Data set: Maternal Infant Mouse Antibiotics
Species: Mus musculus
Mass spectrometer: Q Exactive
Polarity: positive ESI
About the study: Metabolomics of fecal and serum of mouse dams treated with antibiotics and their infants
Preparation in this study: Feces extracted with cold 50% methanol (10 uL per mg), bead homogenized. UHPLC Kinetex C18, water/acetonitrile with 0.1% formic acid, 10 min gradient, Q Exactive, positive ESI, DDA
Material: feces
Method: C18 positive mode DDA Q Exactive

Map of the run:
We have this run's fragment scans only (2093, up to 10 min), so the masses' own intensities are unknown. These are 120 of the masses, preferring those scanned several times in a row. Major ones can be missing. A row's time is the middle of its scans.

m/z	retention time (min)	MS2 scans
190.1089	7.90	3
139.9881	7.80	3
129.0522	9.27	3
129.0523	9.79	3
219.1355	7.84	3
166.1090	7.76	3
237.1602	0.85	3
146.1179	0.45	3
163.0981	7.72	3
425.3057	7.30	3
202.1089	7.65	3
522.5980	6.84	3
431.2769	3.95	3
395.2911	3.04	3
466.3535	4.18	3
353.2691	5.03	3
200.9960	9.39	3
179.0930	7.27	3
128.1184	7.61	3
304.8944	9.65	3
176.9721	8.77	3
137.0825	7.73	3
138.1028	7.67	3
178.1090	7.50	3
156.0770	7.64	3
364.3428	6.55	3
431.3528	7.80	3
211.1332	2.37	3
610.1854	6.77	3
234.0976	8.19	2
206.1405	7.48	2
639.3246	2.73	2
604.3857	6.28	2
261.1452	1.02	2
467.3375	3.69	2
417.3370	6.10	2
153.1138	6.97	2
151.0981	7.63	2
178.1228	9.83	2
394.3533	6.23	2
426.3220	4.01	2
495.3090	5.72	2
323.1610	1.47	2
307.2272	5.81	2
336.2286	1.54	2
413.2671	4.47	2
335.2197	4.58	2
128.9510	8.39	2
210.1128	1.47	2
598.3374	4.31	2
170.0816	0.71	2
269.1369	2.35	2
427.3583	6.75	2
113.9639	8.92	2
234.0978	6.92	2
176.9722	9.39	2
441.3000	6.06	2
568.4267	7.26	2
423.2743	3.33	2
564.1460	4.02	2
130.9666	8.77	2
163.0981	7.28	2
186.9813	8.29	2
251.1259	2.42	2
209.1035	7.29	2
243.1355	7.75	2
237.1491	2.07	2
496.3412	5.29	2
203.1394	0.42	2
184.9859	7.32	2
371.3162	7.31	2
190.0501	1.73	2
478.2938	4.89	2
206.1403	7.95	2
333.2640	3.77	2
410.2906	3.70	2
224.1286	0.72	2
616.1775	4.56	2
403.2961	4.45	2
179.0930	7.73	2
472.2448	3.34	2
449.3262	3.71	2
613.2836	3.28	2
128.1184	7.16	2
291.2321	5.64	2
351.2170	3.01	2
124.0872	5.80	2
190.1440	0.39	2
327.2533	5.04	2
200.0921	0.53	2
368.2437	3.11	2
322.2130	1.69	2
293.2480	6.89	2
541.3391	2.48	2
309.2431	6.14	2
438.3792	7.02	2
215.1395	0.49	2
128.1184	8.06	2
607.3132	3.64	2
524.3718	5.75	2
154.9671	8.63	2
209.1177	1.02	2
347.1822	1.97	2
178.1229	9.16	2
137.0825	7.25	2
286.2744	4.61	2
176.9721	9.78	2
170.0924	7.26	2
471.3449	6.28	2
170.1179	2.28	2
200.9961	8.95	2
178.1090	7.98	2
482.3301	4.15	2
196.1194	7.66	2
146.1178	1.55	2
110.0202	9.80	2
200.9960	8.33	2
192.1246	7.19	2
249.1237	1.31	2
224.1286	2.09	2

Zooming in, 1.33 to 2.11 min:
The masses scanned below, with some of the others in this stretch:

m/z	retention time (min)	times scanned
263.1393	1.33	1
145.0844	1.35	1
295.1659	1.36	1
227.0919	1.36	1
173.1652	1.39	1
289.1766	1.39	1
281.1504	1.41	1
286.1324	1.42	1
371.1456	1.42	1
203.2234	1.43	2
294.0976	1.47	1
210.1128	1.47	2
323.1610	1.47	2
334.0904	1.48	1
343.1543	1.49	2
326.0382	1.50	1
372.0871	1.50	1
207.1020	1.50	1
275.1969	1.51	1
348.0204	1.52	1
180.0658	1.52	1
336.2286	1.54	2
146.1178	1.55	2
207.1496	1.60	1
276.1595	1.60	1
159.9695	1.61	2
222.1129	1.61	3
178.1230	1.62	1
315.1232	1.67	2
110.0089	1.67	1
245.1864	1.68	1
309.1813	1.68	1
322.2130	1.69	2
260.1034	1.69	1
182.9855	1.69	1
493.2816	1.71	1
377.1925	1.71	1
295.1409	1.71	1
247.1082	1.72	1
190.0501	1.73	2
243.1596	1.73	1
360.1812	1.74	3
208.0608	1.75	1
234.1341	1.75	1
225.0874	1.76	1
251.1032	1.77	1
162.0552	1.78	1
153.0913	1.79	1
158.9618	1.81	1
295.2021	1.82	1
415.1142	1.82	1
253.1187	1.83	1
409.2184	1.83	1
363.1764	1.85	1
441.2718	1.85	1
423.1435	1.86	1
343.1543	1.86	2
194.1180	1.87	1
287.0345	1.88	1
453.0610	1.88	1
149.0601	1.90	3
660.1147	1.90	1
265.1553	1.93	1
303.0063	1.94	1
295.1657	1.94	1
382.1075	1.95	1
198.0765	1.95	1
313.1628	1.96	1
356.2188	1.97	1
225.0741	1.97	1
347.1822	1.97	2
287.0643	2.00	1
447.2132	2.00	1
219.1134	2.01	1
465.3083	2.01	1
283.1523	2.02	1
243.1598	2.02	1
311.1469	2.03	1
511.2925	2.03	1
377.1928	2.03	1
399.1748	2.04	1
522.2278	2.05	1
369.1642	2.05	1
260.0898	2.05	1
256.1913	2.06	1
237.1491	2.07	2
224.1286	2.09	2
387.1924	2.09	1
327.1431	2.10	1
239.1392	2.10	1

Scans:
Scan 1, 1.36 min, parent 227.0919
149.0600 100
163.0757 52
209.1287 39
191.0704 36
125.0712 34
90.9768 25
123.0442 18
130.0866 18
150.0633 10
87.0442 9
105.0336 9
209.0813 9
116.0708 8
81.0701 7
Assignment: C11H15O5+; most likely C11H14O5 as [M+H]+. No structure assigned.
Peak assignments: 81.0701 C6H9+ loss of C5H6O5 | 87.0442 C4H7O2+ loss of C7H8O3 | 105.0336 C7H5O+ loss of C4H10O4 | 123.0442 C7H7O2+ loss of C4H8O3 | 149.0600 C9H9O2+ loss of C2H6O3 | 163.0757 C10H11O2+ loss of CH2O2 + H2O | 191.0704 C11H11O3+ loss of 2 H2O | 209.0813 C11H13O4+ loss of H2O

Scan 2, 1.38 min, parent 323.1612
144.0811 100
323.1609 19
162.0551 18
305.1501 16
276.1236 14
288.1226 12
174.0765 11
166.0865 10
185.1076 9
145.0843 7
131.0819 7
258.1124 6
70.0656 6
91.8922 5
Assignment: C16H23N2O5+; most likely C16H22N2O5 as [M+H]+. No structure assigned.
Peak assignments: 70.0656 C4H8N+ | 131.0819 C5H11N2O2+ loss of C11H12O3 | 144.0811 C10H10N+ loss of C6H13NO5 | 162.0551 C9H8NO2+ loss of C7H15NO3 | 166.0865 C9H12NO2+ loss of C7H11NO3 | 174.0765 C7H12NO4+ loss of C9H11NO | 185.1076 C12H13N2+ loss of C4H10O5 | 258.1124 C15H16NO3+ | 276.1236 C15H18NO4+ loss of CH5NO | 305.1501 C16H21N2O4+ loss of H2O | 323.1609 C16H23N2O5+ precursor

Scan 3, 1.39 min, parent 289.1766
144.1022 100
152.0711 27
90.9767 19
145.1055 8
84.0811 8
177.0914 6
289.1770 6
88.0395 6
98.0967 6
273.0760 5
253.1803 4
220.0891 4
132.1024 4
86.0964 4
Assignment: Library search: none. Tentative formulas, best first: C13H25N2O5+ 0.40. Low-mass fragments fit 144.1022 C7H14NO2+, 98.0967 C6H12N+, 88.0395 C3H6NO2+, 84.0811 C5H10N+.

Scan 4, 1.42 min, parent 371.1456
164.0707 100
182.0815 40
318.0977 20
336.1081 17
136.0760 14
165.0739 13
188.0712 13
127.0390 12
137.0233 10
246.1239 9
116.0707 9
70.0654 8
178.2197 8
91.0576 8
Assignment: The ion is C16H23N2O8+. This scan alone may not settle the call.
Peak assignments: 70.0654 C4H8N+ | 116.0707 C5H10NO2+ | 127.0390 C6H7O3+ | 136.0760 C8H10NO+ | 137.0233 C7H5O3+ | 164.0707 C9H10NO2+ | 182.0815 C9H12NO3+ loss of C7H11NO5 | 188.0712 C11H10NO2+ loss of C5H13NO6 | 318.0977 C16H16NO6+ loss of 2 H2O + NH3 | 336.1081 C16H18NO7+ loss of H2O + NH3

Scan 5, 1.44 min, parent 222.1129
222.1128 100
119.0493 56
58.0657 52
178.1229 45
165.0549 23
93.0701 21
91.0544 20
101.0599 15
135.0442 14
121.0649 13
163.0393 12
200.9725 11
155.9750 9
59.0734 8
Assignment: The ion is C12H16NO3+.
Peak assignments: 58.0657 C3H8N+ loss of C9H8O3 | 91.0544 C7H7+ loss of C5H9NO3 | 93.0701 C7H9+ loss of C5H7NO3 | 101.0599 C5H9O2+ loss of C7H7NO | 119.0493 C8H7O+ loss of C4H9NO2 | 121.0649 C8H9O+ loss of C4H7NO2 | 135.0442 C8H7O2+ loss of C4H9NO | 163.0393 C9H7O3+ loss of C3H9N | 165.0549 C9H9O3+ loss of C3H7N | 178.1229 C11H16NO+ loss of CO2 | 222.1128 C12H16NO3+ precursor

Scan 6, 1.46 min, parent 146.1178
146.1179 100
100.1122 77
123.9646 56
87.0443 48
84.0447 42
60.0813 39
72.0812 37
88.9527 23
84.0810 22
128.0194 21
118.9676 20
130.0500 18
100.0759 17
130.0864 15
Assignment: The ion is C7H16NO2+.
Peak assignments: 60.0813 C3H10N+ loss of C4H6O2 | 72.0812 C4H10N+ loss of C3H6O2 | 84.0447 C4H6NO+ | 84.0810 C5H10N+ loss of C2H6O2 | 87.0443 C4H7O2+ loss of C3H9N | 100.0759 C5H10NO+ loss of C2H6O | 100.1122 C6H14N+ loss of CH2O2 | 130.0864 C6H12NO2+ loss of CH4 | 146.1179 C7H16NO2+ precursor

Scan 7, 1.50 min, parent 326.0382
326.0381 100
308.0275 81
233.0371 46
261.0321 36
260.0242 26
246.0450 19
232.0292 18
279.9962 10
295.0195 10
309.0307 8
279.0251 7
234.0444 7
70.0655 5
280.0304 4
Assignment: [M+H]+ of C11H11N5O3S2, probably Urothion, CSc1c(C(O)CO)sc2nc3nc(N)[nH]c(=O)c3nc12. Likely class: Pteridines and derivatives.
Ranked candidates for C11H11N5O3S2 [M+H]+: 0.76 Urothion, CSc1c(C(O)CO)sc2nc3nc(N)[nH]c(=O)c3nc12 | 0.24 not listed
Peak assignments: 70.0655 C4H8N+ | 232.0292 C9H6N5OS+ loss of C2H6O2S | 233.0371 C9H7N5OS+• | 234.0444 C9H8N5OS+ loss of C2H4O2S | 246.0450 C10H8N5OS+ loss of CH4O2S | 260.0242 C10H6N5O2S+ | 261.0321 C10H7N5O2S+• | 279.9962 C9H6N5O2S2+ loss of C2H6O | 295.0195 C10H9N5O2S2+• | 308.0275 C11H10N5O2S2+ loss of H2O | 326.0381 C11H12N5O3S2+ precursor

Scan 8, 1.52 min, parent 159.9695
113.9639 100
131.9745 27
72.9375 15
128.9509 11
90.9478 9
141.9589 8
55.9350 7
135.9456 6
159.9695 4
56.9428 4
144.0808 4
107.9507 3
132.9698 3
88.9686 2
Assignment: Likely inorganic or metal-containing ion.

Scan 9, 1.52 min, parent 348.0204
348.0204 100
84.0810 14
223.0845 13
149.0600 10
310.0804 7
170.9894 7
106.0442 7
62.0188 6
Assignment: Elutes with scan 7, and together they fit one molecule, C11H11N5O3S2, as [M+H]+ there and [M+Na]+ here. So this ion is probably C11H11N5NaO3S2+.

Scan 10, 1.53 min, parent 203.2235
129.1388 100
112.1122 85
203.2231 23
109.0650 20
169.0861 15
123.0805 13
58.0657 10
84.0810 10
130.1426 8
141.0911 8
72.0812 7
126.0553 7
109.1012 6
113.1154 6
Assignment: Likely Spermine, NCCCNCCCCNCCCN or a close isomer (C10H26N4, [M+H]+). Some main peaks are unassigned, so the spectrum may be mixed.

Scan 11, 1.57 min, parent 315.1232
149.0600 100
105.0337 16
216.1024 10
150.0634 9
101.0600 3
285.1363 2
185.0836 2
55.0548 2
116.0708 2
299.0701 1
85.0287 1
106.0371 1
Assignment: [M+H]+ of C18H18O5, probably Diethylene glycol dibenzoate, O=C(OCCOCCOC(=O)c1ccccc1)c1ccccc1.
Ranked candidates for C18H18O5 [M+H]+: 0.83 Diethylene glycol dibenzoate, O=C(OCCOCCOC(=O)c1ccccc1)c1ccccc1 | 0.17 not listed
Peak assignments: 105.0337 C7H5O+ benzoyl | 149.0600 C9H9O2+ loss of C9H10O3

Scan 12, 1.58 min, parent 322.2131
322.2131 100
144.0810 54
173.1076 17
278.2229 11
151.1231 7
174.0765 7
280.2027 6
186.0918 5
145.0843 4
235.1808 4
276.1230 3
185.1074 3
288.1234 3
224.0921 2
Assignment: Tentative composition C17H28N3O3+.
Peak assignments: 144.0810 C10H10N+ loss of C7H18N2O3 | 151.1231 C9H15N2+ loss of C8H13NO3 | 173.1076 C11H13N2+ loss of C6H15NO3 | 235.1808 C14H23N2O+ loss of C3H5NO2 | 278.2229 C16H28N3O+ loss of CO2 | 280.2027 C15H26N3O2+ loss of C2H2O | 322.2131 C17H28N3O3+ precursor

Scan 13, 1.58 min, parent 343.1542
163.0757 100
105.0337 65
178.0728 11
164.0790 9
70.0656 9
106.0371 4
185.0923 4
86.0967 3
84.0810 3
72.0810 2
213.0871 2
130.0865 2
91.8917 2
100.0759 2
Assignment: Likely Di(propylene glycol) dibenzoate, CC(COCC(C)OC(=O)c1ccccc1)OC(=O)c1ccccc1 or a close isomer (C20H22O5, [M+H]+). This scan alone may not settle the call.
Ranked candidates for C20H22O5 [M+H]+: 0.43 Di(propylene glycol) dibenzoate, CC(COCC(C)OC(=O)c1ccccc1)OC(=O)c1ccccc1 | 0.14 2-(2-benzoyloxypropoxy)propyl benzoate, CC(COC(=O)c1ccccc1)OCC(C)OC(=O)c1ccccc1 | 0.07 3-(3-benzoyloxypropoxy)propyl benzoate, O=C(OCCCOCCCOC(=O)c1ccccc1)c1ccccc1 | 0.04 2-(1-benzoyloxypropan-2-yloxy)propyl benzoate, CC(COC(=O)c1ccccc1)OC(C)COC(=O)c1ccccc1 | 0.32 not listed
Peak assignments: 105.0337 C7H5O+ | 163.0757 C10H11O2+ loss of C10H12O3

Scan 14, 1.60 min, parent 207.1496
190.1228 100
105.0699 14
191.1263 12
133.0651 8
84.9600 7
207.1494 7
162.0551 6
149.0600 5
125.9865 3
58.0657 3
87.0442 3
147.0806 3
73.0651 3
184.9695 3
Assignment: The ion is C12H19N2O+.
Peak assignments: 105.0699 C8H9+ loss of C4H10N2O | 133.0651 C9H9O+ loss of C3H10N2 | 190.1228 C12H16NO+ loss of NH3 | 207.1494 C12H19N2O+ precursor

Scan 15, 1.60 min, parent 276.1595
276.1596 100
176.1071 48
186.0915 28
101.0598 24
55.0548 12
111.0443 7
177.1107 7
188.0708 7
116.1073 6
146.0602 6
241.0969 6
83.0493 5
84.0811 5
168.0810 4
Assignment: The ion is C16H22NO3+.
Peak assignments: 55.0548 C4H7+ | 83.0493 C5H7O+ loss of C11H15NO2 | 84.0811 C5H10N+ loss of C11H12O3 | 101.0598 C5H9O2+ loss of C11H13NO | 111.0443 C6H7O2+ loss of C10H15NO | 116.1073 C6H14NO+ loss of C10H8O2 | 146.0602 C9H8NO+ loss of C7H14O2 | 176.1071 C11H14NO+ loss of C5H8O2 | 186.0915 C12H12NO+ loss of C4H10O2 | 188.0708 C11H10NO2+ loss of C5H12O | 276.1596 C16H22NO3+ precursor

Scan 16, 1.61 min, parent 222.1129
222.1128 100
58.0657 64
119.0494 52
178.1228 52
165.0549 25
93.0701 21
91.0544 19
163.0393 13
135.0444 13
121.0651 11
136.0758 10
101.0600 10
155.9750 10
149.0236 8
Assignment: The ion is C12H16NO3+.
Peak assignments: 58.0657 C3H8N+ loss of C9H8O3 | 91.0544 C7H7+ loss of C5H9NO3 | 93.0701 C7H9+ loss of C5H7NO3 | 101.0600 C5H9O2+ loss of C7H7NO | 119.0494 C8H7O+ loss of C4H9NO2 | 121.0651 C8H9O+ loss of C4H7NO2 | 135.0444 C8H7O2+ loss of C4H9NO | 136.0758 C8H10NO+ loss of C4H6O2 | 149.0236 C8H5O3+ loss of C4H11N | 163.0393 C9H7O3+ loss of C3H9N | 165.0549 C9H9O3+ loss of C3H7N | 178.1228 C11H16NO+ loss of CO2 | 222.1128 C12H16NO3+ precursor

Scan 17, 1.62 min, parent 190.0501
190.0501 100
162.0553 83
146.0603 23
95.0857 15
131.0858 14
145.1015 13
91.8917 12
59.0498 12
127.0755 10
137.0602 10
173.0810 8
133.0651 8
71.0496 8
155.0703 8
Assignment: C10H8NO3+; most likely C10H7NO3 as [M+H]+. No structure assigned.
Ranked candidates for C10H7NO3 [M+H]+: 0.26 Kynurenic acid, O=C(O)c1cc(=O)c2ccccc2[nH]1 | 0.05 8-hydroxy-2-quinolinecarboxylic acid, O=C(O)c1ccc2cccc(O)c2n1 | 0.04 7,9-dihydro-[1,4]dioxino[2,3-e]indol-8-one, O=C1Cc2c(ccc3c2OC=CO3)N1 | 0.65 not listed
Peak assignments: 146.0603 C9H8NO+ loss of CO2 | 162.0553 C9H8NO2+ loss of CO | 190.0501 C10H8NO3+ precursor

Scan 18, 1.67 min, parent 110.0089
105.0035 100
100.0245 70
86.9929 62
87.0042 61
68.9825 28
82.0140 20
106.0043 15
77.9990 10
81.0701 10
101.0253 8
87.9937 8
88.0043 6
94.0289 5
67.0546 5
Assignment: Probably not a sample metabolite as such: magnesium adduct ion, MgC3H4NO2+.

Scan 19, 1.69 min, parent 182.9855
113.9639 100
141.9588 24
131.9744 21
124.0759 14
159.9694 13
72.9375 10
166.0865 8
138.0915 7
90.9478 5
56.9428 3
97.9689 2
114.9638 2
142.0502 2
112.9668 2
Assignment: Likely inorganic or metal-containing ion.

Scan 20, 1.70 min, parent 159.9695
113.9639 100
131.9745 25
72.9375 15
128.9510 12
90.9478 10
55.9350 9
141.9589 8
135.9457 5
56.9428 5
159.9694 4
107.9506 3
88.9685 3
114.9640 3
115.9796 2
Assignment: Likely inorganic or metal-containing ion.

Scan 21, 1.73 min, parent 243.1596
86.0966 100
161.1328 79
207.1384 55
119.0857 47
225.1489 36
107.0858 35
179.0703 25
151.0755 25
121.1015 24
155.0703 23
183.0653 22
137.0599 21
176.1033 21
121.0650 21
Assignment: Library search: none. No confident formula. Losses from the precursor: H2O to 225.1489, 2 H2O to 207.1384. Low-mass fragments fit 155.0703 C8H11O3+, 107.0858 C8H11+, 86.0966 C5H12N+. Often a marker: 86.0966 (leucine or isoleucine immonium); isomers are possible.

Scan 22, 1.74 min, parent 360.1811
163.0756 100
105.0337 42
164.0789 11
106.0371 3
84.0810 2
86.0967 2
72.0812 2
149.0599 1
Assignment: [M+NH4]+ of C20H22O5; best candidate, uncertain: Di(propylene glycol) dibenzoate, CC(COCC(C)OC(=O)c1ccccc1)OC(=O)c1ccccc1.
Ranked candidates for C20H22O5 [M+NH4]+: 0.63 Di(propylene glycol) dibenzoate, CC(COCC(C)OC(=O)c1ccccc1)OC(=O)c1ccccc1 | 0.14 2-(2-benzoyloxypropoxy)propyl benzoate, CC(COC(=O)c1ccccc1)OCC(C)OC(=O)c1ccccc1 | 0.06 2-(1-benzoyloxypropan-2-yloxy)propyl benzoate, CC(COC(=O)c1ccccc1)OC(C)COC(=O)c1ccccc1 | 0.04 3-(3-benzoyloxypropoxy)propyl benzoate, O=C(OCCCOCCCOC(=O)c1ccccc1)c1ccccc1 | 0.13 not listed
Peak assignments: 105.0337 C7H5O+ | 163.0756 C10H11O2+ loss of C10H15NO3

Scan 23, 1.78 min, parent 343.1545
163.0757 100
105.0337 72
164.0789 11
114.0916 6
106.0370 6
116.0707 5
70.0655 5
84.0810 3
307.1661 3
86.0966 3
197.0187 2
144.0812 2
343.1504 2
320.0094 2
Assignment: Likely Di(propylene glycol) dibenzoate, CC(COCC(C)OC(=O)c1ccccc1)OC(=O)c1ccccc1 or a close isomer (C20H22O5, [M+H]+). This scan alone may not settle the call.
Ranked candidates for C20H22O5 [M+H]+: 0.43 Di(propylene glycol) dibenzoate, CC(COCC(C)OC(=O)c1ccccc1)OC(=O)c1ccccc1 | 0.14 2-(2-benzoyloxypropoxy)propyl benzoate, CC(COC(=O)c1ccccc1)OCC(C)OC(=O)c1ccccc1 | 0.07 3-(3-benzoyloxypropoxy)propyl benzoate, O=C(OCCCOCCCOC(=O)c1ccccc1)c1ccccc1 | 0.04 2-(1-benzoyloxypropan-2-yloxy)propyl benzoate, CC(COC(=O)c1ccccc1)OC(C)COC(=O)c1ccccc1 | 0.32 not listed
Peak assignments: 105.0337 C7H5O+ | 163.0757 C10H11O2+ loss of C10H12O3

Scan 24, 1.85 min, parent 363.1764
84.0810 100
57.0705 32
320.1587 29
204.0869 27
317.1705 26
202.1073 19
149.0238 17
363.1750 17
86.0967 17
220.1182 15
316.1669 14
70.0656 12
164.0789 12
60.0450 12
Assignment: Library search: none. Tentative formulas, best first: C15H27N2O8+ 0.90. The first would be C15H26N2O8 as [M+H]+. If C15H27N2O8+: assigned product ions: 317.1705 C14H25N2O6+, 220.1182 C9H18NO5+, 204.0869 C8H14NO5+, 202.1073 C9H16NO4+, 149.0238 C8H5O3+, 86.0967 C5H12N+, 84.0810 C5H10N+, 70.0656 C4H8N+, 60.0450 C2H6NO+, 57.0705 C4H9+. Losses from the precursor: CH2O2 to 317.1705.

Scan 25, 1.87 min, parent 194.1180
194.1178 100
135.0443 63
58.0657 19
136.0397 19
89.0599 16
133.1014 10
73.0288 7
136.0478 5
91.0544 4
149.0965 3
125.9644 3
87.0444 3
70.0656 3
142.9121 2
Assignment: Tentative composition C11H16NO2+.
Ranked candidates for C11H16NO2 [M]+: 0.35 (3-carboxyphenyl)methyl-trimethylazanium, C[N+](C)(C)Cc1cccc(C(=O)O)c1 | 0.05 (4-carboxyphenyl)methyl-trimethylazanium, C[N+](C)(C)Cc1ccc(C(=O)O)cc1 | 0.60 not listed
Peak assignments: 58.0657 C3H8N+ loss of C8H8O2 | 70.0656 C4H8N+ loss of C7H8O2 | 73.0288 C3H5O2+ loss of C8H11N | 87.0444 C4H7O2+ loss of C7H9N | 91.0544 C7H7+ loss of C4H9NO2 | 133.1014 C10H13+ loss of CH3NO2 | 135.0443 C8H7O2+ loss of C3H9N | 136.0397 C7H6NO2+ loss of C4H10 | 149.0965 C10H13O+ loss of CH3NO | 194.1178 C11H16NO2+ precursor

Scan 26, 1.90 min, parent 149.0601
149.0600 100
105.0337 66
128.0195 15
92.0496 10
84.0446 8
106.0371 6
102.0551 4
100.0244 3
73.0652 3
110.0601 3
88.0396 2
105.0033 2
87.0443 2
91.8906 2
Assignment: C9H9O2+; most likely C9H8O2 as [M+H]+. No structure assigned.
Ranked candidates for C9H8O2 [M+H]+: 0.15 Vinyl benzoate, C=COC(=O)c1ccccc1 | 0.85 not listed
Peak assignments: 105.0337 C7H5O+ loss of C2H4O | 149.0600 C9H9O2+ precursor

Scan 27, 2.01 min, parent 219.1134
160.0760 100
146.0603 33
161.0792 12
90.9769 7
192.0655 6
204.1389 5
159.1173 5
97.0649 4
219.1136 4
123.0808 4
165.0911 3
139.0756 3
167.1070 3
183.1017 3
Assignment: [M+H]+ of C12H14N2O2; a weak lead is N-Acetylserotonin, CC(=O)NCCc1c[nH]c2ccc(O)cc12 or something close to it.
Peak assignments: 97.0649 C6H9O+ loss of C6H6N2O | 146.0603 C9H8NO+ loss of C3H7NO | 160.0760 C10H10NO+ loss of C2H5NO | 219.1136 C12H15N2O2+ precursor

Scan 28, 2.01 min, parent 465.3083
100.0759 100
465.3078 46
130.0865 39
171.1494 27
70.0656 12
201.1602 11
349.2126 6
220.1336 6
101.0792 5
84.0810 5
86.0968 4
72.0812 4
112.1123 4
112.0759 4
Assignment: C24H41N4O5+; most likely C24H40N4O5 as [M+H]+. No structure assigned.
Ranked candidates for C24H40N4O5 [M+H]+: 0.11 CC(=O)NCCCNCCCCN(CCCNC(=O)C(C)O)C(=O)CCc1ccc(O)cc1 (in silico) | 0.89 not listed
Peak assignments: 70.0656 C4H8N+ | 72.0812 C4H10N+ | 84.0810 C5H10N+ | 86.0968 C5H12N+ | 100.0759 C5H10NO+ | 112.1123 C7H14N+ | 130.0865 C6H12NO2+ | 171.1494 C9H19N2O+ | 201.1602 C10H21N2O2+ | 220.1336 C13H18NO2+ | 349.2126 C19H29N2O4+ loss of C5H12N2O | 465.3078 C24H41N4O5+ precursor

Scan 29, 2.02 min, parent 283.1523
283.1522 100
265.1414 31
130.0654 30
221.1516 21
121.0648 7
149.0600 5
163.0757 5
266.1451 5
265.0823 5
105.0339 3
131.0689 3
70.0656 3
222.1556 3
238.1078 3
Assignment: C13H24NaO5+; most likely C13H24O5 as [M+Na]+. No structure assigned.
Peak assignments: 105.0339 C7H5O+ | 121.0648 C8H9O+ | 149.0600 C9H9O2+ | 163.0757 C10H11O2+ | 221.1516 C12H22NaO2+ loss of CH2O3 | 265.1414 C13H22NaO4+ loss of H2O | 283.1522 C13H24NaO5+ precursor

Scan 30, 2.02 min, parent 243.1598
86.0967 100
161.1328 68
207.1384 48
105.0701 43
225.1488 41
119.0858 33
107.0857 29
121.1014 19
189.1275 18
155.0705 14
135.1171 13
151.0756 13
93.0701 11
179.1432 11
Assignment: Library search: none. No confident formula. Losses from the precursor: H2O to 225.1488, 2 H2O to 207.1384, 3 H2O to 189.1275, CH2O2 + H2O to 179.1432. Low-mass fragments fit 155.0705 C8H11O3+, 135.1171 C10H15+, 107.0857 C8H11+, 93.0701 C7H9+, 86.0967 C5H12N+. Often a marker: 86.0967 (leucine or isoleucine immonium); isomers are possible.

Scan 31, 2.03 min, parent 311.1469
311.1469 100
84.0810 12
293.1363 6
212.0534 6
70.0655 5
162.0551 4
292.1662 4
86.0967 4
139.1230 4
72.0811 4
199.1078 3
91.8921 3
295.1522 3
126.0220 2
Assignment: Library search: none. No confident formula. Losses from the precursor: H2O to 293.1363. Low-mass fragments fit 139.1230 C8H15N2+, 86.0967 C5H12N+, 84.0810 C5H10N+, 72.0811 C4H10N+, 70.0655 C4H8N+. Often a marker: 86.0967 (leucine or isoleucine immonium), 84.0810 (lysine or pipecolate immonium), 70.0655 (proline immonium); isomers are possible.

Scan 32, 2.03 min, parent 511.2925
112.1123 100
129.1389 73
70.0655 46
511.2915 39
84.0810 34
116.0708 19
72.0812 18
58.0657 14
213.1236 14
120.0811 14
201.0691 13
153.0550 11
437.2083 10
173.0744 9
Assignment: Tentative composition C28H39N4O5+.
Peak assignments: 58.0657 C3H8N+ | 70.0655 C4H8N+ | 72.0812 C4H10N+ | 84.0810 C5H10N+ | 112.1123 C7H14N+ | 116.0708 C5H10NO2+ | 120.0811 C8H10N+ | 129.1389 C7H17N2+ | 153.0550 C8H9O3+ | 213.1236 C10H17N2O3+ | 437.2083 C25H29N2O5+ loss of C3H10N2 | 511.2915 C28H39N4O5+ precursor

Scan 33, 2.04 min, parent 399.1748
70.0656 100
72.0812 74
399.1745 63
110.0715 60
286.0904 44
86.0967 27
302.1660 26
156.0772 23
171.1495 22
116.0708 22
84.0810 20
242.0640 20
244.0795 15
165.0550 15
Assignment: C16H28N2NaO8+; most likely C16H28N2O8 as [M+Na]+. No structure assigned. Another ion of the same compound would help confirm this.
Peak assignments: 70.0656 C4H8N+ | 72.0812 C4H10N+ | 84.0810 C5H10N+ | 86.0967 C5H12N+ | 116.0708 C5H10NO2+ | 165.0550 C9H9O3+ | 171.1495 C9H19N2O+ | 242.0640 C8H13NNaO6+ loss of C8H15NO2 | 244.0795 C8H15NNaO6+ loss of C8H13NO2 | 286.0904 C10H17NNaO7+ loss of C6H11NO | 399.1745 C16H28N2NaO8+ precursor

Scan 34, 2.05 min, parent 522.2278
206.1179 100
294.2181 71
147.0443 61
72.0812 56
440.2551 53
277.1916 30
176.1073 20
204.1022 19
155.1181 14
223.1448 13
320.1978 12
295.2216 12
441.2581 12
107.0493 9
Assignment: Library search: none. Tentative formulas, best first: C25H36N3O7S+ 0.41. Low-mass fragments fit 155.1181 C8H15N2O+, 107.0493 C7H7O+, 72.0812 C4H10N+.

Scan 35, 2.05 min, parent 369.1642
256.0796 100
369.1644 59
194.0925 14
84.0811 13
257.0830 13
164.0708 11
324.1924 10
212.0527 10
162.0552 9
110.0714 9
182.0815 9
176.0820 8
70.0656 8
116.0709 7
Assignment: C15H26N2NaO7+; most likely C15H26N2O7 as [M+Na]+. No structure assigned. Another ion of the same compound would help confirm this.
Peak assignments: 70.0656 C4H8N+ | 84.0811 C5H10N+ | 116.0709 C5H10NO2+ | 162.0552 C9H8NO2+ | 164.0708 C9H10NO2+ | 182.0815 C9H12NO3+ loss of C6H14NNaO4 | 212.0527 C7H11NNaO5+ loss of C8H15NO2 | 256.0796 C9H15NNaO6+ loss of C6H11NO | 369.1644 C15H26N2NaO7+ precursor

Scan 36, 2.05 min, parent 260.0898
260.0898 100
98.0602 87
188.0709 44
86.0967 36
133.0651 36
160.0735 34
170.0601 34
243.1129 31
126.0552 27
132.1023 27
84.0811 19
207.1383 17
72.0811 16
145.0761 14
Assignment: Tentative composition C12H15NNaO4+. Another ion of the same compound would help confirm this.
Peak assignments: 72.0811 C4H10N+ loss of C8H5NaO4 | 84.0811 C5H10N+ loss of C7H5NaO4 | 86.0967 C5H12N+ loss of C7H3NaO4 | 98.0602 C5H8NO+ loss of C7H7NaO3 | 126.0552 C6H8NO2+ loss of C6H7NaO2 | 133.0651 C9H9O+ loss of C3H6NNaO3 | 160.0735 C8H11NNaO+ loss of C4H4O3 | 170.0601 C11H8NO+ | 188.0709 C11H10NO2+ | 260.0898 C12H15NNaO4+ precursor

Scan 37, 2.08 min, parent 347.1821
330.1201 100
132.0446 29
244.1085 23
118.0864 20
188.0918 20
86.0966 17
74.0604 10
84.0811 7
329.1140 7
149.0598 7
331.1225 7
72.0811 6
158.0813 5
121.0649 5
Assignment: Elutes with scan 35, and together they fit one molecule, C15H26N2O7, as [M+Na]+ there and [M+H]+ here. The ion is then C15H27N2O7+.

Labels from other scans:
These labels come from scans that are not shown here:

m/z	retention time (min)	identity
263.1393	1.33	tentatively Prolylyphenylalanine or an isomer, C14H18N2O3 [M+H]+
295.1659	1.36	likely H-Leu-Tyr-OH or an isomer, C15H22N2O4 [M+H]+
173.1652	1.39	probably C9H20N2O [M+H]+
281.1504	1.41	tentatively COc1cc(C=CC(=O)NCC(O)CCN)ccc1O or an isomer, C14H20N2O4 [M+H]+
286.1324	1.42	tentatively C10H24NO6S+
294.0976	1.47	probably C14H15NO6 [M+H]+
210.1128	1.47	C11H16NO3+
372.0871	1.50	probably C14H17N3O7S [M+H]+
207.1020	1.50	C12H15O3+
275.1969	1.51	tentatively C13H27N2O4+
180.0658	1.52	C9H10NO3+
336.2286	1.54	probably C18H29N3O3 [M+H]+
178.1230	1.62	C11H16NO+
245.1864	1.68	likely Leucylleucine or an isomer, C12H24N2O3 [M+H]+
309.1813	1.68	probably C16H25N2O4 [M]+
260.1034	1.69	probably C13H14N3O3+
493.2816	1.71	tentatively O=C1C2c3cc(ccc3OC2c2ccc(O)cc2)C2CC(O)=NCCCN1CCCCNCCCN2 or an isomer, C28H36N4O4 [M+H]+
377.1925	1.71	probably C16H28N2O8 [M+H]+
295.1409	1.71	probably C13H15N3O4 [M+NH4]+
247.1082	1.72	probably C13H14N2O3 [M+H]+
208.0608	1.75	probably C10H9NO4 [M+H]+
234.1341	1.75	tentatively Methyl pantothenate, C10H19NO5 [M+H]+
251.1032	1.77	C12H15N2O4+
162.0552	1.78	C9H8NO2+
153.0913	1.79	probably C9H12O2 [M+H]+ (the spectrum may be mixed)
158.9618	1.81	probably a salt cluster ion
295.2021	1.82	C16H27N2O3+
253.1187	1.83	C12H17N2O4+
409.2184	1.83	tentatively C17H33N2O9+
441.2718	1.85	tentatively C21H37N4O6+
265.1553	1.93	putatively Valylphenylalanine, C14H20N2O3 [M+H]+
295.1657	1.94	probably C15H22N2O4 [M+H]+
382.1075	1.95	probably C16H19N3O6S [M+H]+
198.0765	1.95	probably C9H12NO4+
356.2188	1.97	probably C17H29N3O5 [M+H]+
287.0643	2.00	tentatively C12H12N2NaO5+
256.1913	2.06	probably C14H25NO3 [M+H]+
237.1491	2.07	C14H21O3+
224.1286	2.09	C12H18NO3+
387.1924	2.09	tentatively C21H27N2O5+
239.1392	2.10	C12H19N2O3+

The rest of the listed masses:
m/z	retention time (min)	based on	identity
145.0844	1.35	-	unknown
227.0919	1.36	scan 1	probably C11H14O5 [M+H]+
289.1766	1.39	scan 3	unknown
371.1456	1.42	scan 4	probably C16H23N2O8+
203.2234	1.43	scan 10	likely Spermine or an isomer, C10H26N4 [M+H]+ (the spectrum may be mixed)
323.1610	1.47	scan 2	probably C16H22N2O5 [M+H]+
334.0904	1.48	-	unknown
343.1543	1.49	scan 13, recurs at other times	likely Di(propylene glycol) dibenzoate or an isomer, C20H22O5 [M+H]+, usually a lab contaminant (perhaps background, or a peak's tail)
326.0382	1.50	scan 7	likely Urothion, C11H11N5O3S2 [M+H]+
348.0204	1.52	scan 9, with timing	probably [M+Na]+ of the molecule that gives 326.0382 (likely Urothion)
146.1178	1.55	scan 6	C7H16NO2+
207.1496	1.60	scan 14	C12H19N2O+
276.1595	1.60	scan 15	C16H22NO3+
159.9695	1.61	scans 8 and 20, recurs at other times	probably an inorganic or metal-containing ion (perhaps background, or a peak's tail)
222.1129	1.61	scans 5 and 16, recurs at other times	C12H16NO3+ (perhaps background, or a peak's tail)
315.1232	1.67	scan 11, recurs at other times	likely Diethylene glycol dibenzoate, C18H18O5 [M+H]+, usually a lab contaminant (perhaps background, or a peak's tail)
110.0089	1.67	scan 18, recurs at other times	probably a magnesium adduct ion (perhaps background, or a peak's tail)
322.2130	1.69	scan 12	tentatively C17H28N3O3+
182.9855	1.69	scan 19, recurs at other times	probably an inorganic or metal-containing ion (perhaps background, or a peak's tail)
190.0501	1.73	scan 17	probably C10H7NO3 [M+H]+
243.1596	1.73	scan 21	unknown
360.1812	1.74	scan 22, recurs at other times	tentatively Di(propylene glycol) dibenzoate, C20H22O5 [M+NH4]+, usually a lab contaminant (perhaps background, or a peak's tail)
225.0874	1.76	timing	probably [M+NH4]+ of the molecule that gives 208.0608 (C10H9NO4)
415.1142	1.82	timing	probably [2M+H]+ of the molecule that gives 208.0608 (C10H9NO4)
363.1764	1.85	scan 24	unknown
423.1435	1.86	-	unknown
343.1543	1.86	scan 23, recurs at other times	likely Di(propylene glycol) dibenzoate or an isomer, C20H22O5 [M+H]+, usually a lab contaminant (perhaps background, or a peak's tail)
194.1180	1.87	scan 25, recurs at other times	tentatively C11H16NO2+ (perhaps background, or a peak's tail)
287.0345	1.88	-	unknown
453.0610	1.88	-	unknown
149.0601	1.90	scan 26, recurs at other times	probably C9H8O2 [M+H]+ (perhaps background, or a peak's tail)
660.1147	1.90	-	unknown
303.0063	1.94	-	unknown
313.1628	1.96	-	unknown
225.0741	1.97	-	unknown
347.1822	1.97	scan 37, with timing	probably [M+H]+ of the molecule that gives 369.1642 (C15H26N2O7)
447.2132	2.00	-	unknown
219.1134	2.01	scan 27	tentatively N-Acetylserotonin or an isomer, C12H14N2O2 [M+H]+
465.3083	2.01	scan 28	probably C24H40N4O5 [M+H]+
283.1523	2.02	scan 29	probably C13H24O5 [M+Na]+
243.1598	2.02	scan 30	unknown
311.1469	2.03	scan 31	unknown
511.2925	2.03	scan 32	tentatively C28H39N4O5+
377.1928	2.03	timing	probably [M+H]+ of the molecule that gives 399.1748 (C16H28N2O8)
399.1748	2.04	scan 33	probably C16H28N2O8 [M+Na]+
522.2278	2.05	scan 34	unknown
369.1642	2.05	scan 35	probably C15H26N2O7 [M+Na]+
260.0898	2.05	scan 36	tentatively C12H15NNaO4+
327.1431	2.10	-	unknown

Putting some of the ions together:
- At 1.50 min, 2 masses probably come from one molecule, likely Urothion (C11H11N5O3S2): 326.0382 [M+H]+ and 348.0204 [M+Na]+.
- At 1.75 min, 3 masses probably come from one molecule, C10H9NO4: 208.0608 [M+H]+, 225.0874 [M+NH4]+ and 415.1142 [2M+H]+.
- At 2.04 min, 2 masses probably come from one molecule, C16H28N2O8: 399.1748 [M+Na]+ and 377.1928 [M+H]+.
- At 2.05 min, 2 masses probably come from one molecule, C15H26N2O7: 369.1642 [M+Na]+ and 347.1822 [M+H]+.